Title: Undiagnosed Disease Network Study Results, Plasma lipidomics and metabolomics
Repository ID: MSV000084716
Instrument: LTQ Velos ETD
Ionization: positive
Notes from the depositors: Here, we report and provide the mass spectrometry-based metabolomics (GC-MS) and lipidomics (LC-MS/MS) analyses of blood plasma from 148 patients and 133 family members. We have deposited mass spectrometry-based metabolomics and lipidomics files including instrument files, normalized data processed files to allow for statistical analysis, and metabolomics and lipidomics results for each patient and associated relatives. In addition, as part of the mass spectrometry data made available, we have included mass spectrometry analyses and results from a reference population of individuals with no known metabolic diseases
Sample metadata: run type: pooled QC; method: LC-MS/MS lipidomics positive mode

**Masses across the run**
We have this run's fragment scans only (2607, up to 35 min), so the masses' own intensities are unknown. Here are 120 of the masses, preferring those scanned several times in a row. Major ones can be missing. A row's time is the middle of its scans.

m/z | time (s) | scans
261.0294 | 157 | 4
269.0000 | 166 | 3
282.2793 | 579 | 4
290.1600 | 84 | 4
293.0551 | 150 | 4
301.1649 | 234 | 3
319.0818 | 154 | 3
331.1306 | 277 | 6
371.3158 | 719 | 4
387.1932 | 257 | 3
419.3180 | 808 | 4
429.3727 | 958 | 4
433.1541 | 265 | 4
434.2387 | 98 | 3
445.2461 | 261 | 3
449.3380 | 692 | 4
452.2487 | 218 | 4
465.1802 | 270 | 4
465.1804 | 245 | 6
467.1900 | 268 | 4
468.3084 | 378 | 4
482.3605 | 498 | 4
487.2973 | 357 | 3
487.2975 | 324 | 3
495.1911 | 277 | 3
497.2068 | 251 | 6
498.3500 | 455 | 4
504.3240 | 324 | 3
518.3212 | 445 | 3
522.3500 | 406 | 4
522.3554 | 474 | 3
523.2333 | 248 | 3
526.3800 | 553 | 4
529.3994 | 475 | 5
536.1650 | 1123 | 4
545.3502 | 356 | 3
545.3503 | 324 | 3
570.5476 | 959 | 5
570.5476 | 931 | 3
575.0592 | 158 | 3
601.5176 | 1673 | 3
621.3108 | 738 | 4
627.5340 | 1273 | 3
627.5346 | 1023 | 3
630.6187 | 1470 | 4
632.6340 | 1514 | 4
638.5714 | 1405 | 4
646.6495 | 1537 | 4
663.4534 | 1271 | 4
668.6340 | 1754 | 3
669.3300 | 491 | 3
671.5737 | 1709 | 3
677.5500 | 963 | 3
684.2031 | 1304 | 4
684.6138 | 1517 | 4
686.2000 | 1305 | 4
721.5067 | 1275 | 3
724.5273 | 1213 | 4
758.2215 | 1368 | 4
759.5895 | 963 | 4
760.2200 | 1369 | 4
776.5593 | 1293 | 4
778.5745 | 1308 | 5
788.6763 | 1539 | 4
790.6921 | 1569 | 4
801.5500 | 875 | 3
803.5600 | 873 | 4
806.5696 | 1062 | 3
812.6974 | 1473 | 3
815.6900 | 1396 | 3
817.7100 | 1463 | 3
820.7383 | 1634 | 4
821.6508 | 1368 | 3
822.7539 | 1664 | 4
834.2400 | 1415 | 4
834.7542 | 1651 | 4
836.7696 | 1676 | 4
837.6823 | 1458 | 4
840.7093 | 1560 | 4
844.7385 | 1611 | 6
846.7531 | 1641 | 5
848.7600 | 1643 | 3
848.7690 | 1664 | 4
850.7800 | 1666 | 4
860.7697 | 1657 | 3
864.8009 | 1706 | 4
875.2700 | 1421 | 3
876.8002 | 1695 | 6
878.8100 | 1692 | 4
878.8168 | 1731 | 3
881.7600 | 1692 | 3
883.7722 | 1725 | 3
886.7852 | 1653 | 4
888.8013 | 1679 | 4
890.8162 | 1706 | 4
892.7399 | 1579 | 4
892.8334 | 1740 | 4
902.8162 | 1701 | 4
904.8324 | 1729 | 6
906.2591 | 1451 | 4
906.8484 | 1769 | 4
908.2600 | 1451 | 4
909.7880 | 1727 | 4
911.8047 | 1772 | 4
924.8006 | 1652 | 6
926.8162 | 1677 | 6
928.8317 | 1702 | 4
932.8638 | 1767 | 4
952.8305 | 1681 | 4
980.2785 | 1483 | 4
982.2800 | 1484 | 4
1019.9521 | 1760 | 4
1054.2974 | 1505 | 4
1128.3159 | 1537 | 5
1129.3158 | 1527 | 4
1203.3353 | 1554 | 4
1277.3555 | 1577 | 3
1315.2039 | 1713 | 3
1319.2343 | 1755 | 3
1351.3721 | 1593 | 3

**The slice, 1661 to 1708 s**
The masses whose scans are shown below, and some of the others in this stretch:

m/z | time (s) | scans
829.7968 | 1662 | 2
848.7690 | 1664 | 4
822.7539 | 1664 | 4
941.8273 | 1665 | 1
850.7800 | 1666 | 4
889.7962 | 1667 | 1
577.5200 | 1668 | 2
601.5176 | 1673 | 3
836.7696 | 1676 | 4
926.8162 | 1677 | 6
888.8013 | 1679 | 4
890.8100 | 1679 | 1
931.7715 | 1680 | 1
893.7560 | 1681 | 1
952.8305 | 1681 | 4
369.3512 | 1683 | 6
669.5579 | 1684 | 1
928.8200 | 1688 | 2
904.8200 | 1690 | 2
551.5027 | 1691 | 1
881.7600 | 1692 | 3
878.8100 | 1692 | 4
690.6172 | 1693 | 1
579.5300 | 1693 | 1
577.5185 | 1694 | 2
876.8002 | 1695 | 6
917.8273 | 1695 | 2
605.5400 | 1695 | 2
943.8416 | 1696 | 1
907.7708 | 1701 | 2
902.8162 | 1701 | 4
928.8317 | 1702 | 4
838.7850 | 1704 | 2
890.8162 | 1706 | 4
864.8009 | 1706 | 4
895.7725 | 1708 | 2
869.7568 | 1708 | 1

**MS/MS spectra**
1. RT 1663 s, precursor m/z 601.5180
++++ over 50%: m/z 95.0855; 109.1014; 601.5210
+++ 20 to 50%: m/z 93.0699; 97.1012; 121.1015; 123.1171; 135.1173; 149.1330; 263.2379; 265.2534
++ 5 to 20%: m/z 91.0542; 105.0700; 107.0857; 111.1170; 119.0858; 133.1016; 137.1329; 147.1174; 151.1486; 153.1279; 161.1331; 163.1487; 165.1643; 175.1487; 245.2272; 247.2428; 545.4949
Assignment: Tentative composition C39H69O4+.
Peak formulas, by exact mass:
- 91.0542 C7H7+
- 93.0699 C7H9+
- 95.0855 C7H11+
- 97.1012 C7H13+
- 105.0700 C8H9+
- 107.0857 C8H11+
- 109.1014 C8H13+
- 111.1170 C8H15+
- 119.0858 C9H11+
- 121.1015 C9H13+
- 123.1171 C9H15+
- 133.1016 C10H13+
- 135.1173 C10H15+
- 137.1329 C10H17+
- 147.1174 C11H15+
- 149.1330 C11H17+
- 151.1486 C11H19+
- 153.1279 C10H17O+
- 161.1331 C12H17+
- 163.1487 C12H19+
- 165.1643 C12H21+
- 175.1487 C13H19+
- 245.2272 C18H29+
- 247.2428 C18H31+
- 263.2379 C18H31O+
- 265.2534 C18H33O+
- 545.4949 C36H65O3+
- 601.5210 precursor

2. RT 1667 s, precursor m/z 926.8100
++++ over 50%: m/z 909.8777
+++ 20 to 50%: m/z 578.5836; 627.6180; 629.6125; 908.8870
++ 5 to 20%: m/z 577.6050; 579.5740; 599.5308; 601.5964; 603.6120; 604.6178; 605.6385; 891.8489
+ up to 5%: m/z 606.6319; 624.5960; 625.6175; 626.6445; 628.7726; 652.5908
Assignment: The ion is C59H106NO6+. The selected precursor is its M+2 isotope peak.

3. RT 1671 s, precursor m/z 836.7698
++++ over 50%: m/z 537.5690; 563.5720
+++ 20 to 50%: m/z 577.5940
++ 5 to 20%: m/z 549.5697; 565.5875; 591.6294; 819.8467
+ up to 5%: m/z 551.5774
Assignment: Tentative composition C52H102NO6+. A better scan would help confirm this.

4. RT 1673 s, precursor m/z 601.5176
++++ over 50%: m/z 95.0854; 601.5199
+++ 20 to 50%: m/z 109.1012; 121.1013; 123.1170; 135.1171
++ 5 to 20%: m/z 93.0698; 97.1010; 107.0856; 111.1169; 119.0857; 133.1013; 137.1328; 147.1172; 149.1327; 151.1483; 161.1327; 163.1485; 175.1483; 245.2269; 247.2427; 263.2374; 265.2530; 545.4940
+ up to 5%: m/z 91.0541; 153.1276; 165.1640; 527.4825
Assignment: Likely formula C39H70O5 ([M+H-H2O]+, ion C39H69O4+).
Peak formulas, by exact mass:
- 91.0541 C7H7+
- 93.0698 C7H9+
- 95.0854 C7H11+
- 97.1010 C7H13+
- 107.0856 C8H11+
- 109.1012 C8H13+
- 111.1169 C8H15+
- 119.0857 C9H11+
- 121.1013 C9H13+
- 123.1170 C9H15+
- 133.1013 C10H13+
- 135.1171 C10H15+
- 137.1328 C10H17+
- 147.1172 C11H15+
- 149.1327 C11H17+
- 151.1483 C11H19+
- 153.1276 C10H17O+
- 161.1327 C12H17+
- 163.1485 C12H19+
- 165.1640 C12H21+
- 175.1483 C13H19+
- 245.2269 C18H29+
- 247.2427 C18H31+
- 263.2374 C18H31O+
- 265.2530 C18H33O+
- 527.4825 C36H63O2+
- 545.4940 C36H65O3+
- 601.5199 precursor

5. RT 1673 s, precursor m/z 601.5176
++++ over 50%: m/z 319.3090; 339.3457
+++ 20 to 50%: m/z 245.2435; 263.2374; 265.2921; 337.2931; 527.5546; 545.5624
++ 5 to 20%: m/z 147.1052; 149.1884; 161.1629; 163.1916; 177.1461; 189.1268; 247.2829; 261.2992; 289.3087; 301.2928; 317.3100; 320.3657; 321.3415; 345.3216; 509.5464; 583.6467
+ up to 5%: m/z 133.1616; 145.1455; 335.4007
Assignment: Tentative composition C39H69O4+. A better scan would help confirm this.

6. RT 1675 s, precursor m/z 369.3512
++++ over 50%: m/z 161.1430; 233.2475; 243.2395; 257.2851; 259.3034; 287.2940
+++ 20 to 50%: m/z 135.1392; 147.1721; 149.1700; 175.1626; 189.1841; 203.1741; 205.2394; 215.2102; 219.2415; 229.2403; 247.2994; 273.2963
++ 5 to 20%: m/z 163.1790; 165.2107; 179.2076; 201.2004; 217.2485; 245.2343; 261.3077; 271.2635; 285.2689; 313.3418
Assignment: Tentative composition C27H45+. A better scan would help confirm this. Some main peaks are unassigned, so the spectrum may be mixed.

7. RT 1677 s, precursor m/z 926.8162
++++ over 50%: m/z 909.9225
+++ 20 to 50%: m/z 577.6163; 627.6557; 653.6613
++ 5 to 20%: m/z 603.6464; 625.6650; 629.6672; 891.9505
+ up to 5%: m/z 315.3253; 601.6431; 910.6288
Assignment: Tentative composition C59H108NO6+. Some main peaks are unassigned, so the spectrum may be mixed.

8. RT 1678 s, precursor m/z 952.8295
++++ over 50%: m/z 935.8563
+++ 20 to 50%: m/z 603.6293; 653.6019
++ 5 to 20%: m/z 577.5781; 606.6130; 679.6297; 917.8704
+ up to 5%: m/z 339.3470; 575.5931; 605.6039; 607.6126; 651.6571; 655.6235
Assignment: Tentative composition C61H110NO6+. A better scan would help confirm this. Some main peaks are unassigned, so the spectrum may be mixed.

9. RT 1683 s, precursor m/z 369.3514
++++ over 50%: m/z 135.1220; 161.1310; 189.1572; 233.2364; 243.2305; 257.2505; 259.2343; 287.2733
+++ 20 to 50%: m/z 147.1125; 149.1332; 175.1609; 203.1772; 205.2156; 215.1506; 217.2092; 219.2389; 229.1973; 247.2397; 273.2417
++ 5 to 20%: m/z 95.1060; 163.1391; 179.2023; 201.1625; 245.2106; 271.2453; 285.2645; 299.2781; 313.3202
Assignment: Tentative composition C27H45+. Some main peaks are unassigned, so the spectrum may be mixed.

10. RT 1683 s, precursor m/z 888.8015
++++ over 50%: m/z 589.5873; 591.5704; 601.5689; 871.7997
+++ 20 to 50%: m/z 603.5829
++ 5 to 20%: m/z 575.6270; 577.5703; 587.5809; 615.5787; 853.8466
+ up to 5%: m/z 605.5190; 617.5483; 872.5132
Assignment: The ion is C56H106NO6+. A better scan would help confirm this.

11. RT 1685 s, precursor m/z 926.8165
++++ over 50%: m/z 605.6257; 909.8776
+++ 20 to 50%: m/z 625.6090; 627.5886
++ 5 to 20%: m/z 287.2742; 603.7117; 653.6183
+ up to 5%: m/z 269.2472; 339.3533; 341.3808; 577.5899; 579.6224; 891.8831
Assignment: Tentative composition C59H108NO6+.

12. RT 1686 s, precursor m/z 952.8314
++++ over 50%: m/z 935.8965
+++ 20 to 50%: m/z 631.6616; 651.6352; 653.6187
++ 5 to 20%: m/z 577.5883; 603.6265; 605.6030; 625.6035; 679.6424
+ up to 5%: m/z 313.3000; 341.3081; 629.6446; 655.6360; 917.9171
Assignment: Tentative composition C61H110NO6+.

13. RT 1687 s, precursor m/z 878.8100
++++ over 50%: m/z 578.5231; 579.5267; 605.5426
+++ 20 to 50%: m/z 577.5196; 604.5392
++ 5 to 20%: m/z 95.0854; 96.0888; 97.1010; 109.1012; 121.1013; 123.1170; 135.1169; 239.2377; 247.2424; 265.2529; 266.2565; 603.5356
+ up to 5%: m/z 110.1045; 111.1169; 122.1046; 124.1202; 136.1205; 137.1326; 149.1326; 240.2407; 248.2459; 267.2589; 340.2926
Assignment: Tentative composition C55H106NO6+. The selected precursor is its M+2 isotope peak.

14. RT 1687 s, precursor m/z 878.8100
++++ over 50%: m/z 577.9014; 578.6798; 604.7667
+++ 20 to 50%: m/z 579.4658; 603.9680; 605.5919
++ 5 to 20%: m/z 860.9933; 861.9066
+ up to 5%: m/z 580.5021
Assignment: Tentative composition C55H106NO6+. The selected precursor is its M+2 isotope peak.

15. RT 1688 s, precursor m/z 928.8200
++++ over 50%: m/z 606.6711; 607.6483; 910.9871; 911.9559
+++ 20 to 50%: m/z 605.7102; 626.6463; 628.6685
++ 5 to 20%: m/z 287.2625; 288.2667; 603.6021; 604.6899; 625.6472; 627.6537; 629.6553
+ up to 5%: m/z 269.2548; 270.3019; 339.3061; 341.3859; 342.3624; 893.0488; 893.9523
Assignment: Tentative composition C59H108NO6+. The selected precursor is its M+2 isotope peak.

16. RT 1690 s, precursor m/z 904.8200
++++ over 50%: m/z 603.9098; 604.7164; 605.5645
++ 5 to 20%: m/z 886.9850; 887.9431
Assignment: Tentative composition C57H108NO6+. The selected precursor is its M+2 isotope peak.

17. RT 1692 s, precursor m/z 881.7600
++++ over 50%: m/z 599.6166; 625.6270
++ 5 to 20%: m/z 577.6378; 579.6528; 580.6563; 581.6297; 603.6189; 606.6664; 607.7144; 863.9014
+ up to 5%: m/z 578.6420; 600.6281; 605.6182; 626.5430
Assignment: The ion is C55H102NaO6+. A better scan would help confirm this.

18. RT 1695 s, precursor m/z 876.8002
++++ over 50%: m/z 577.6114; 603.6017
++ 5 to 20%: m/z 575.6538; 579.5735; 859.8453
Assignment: The ion is C55H106NO6+. A better scan would help confirm this.

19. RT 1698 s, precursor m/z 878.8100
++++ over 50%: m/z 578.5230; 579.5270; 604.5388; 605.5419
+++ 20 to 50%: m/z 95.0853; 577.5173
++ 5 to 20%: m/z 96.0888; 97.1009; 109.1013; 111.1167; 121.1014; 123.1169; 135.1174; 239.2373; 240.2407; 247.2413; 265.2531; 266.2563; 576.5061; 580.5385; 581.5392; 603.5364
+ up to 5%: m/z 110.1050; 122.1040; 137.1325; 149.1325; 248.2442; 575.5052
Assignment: Tentative composition C55H106NO6+. The selected precursor is its M+2 isotope peak.

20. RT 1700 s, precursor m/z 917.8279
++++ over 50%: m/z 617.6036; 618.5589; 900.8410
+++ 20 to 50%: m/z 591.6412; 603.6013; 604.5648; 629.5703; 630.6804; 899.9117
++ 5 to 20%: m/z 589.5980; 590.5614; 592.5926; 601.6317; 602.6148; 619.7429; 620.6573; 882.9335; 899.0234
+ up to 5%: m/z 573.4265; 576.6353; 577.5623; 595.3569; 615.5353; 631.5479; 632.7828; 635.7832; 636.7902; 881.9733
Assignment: Tentative composition C57H109N2O6+. This ion alone may not settle the call.

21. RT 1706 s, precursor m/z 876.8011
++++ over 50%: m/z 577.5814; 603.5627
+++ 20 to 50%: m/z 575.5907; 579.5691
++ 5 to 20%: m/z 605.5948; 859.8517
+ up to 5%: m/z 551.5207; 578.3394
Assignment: The ion is C55H106NO6+. A better scan would help confirm this.
Peak formulas, by exact mass:
- 579.5691 C38H75O3+

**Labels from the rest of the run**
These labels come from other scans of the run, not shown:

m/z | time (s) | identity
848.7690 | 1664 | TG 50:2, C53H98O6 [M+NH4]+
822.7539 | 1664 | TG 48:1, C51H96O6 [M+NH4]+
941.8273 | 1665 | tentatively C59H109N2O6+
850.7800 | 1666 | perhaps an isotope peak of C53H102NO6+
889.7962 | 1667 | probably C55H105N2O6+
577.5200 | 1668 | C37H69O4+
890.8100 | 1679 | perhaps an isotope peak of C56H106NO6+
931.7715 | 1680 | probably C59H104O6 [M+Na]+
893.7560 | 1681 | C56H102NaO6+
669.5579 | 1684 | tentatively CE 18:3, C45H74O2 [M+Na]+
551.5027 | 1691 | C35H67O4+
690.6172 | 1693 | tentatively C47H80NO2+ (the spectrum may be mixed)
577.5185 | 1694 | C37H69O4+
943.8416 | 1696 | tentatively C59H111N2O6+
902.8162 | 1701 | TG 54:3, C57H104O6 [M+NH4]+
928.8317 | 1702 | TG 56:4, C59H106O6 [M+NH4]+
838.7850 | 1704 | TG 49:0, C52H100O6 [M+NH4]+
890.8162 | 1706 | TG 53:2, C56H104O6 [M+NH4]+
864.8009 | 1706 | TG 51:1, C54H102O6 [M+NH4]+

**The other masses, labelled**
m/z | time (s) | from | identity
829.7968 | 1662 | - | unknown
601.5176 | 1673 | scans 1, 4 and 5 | probably C39H70O5 [M+H-H2O]+
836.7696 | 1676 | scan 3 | tentatively C52H102NO6+
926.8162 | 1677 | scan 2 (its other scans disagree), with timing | probably [M+NH4]+ of the molecule that gives 931.7715 (C59H104O6)
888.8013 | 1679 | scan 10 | probably C56H106NO6+
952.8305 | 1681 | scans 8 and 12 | tentatively C61H110NO6+ (the spectrum may be mixed)
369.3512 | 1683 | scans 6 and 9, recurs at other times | tentatively C27H45+ (the spectrum may be mixed) (perhaps background, or a peak's tail)
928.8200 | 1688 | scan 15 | perhaps an isotope peak of C59H108NO6+
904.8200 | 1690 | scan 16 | perhaps an isotope peak of C57H108NO6+
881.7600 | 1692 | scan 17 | probably C55H102NaO6+
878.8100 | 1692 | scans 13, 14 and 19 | perhaps an isotope peak of C55H106NO6+
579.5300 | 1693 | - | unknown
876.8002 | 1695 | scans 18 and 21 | probably C55H106NO6+
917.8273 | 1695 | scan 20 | tentatively C57H109N2O6+
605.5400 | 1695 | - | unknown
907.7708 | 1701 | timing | probably [M+Na]+ of the molecule that gives 902.8162 (TG 54:3)
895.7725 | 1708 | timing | probably [M+Na]+ of the molecule that gives 890.8162 (TG 53:2)
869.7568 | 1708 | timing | probably [M+Na]+ of the molecule that gives 864.8009 (TG 51:1)

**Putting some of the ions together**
- At 1680 s, 2 masses probably come from one molecule, C59H104O6: 931.7715 [M+Na]+ and 926.8162 [M+NH4]+.
- At 1701 s, 2 masses probably come from one molecule, TG 54:3 (C57H104O6): 902.8162 [M+NH4]+ and 907.7708 [M+Na]+.
- At 1706 s, 2 masses probably come from one molecule, TG 53:2 (C56H104O6): 890.8162 [M+NH4]+ and 895.7725 [M+Na]+.
- At 1706 s, 2 masses probably come from one molecule, TG 51:1 (C54H102O6): 864.8009 [M+NH4]+ and 869.7568 [M+Na]+.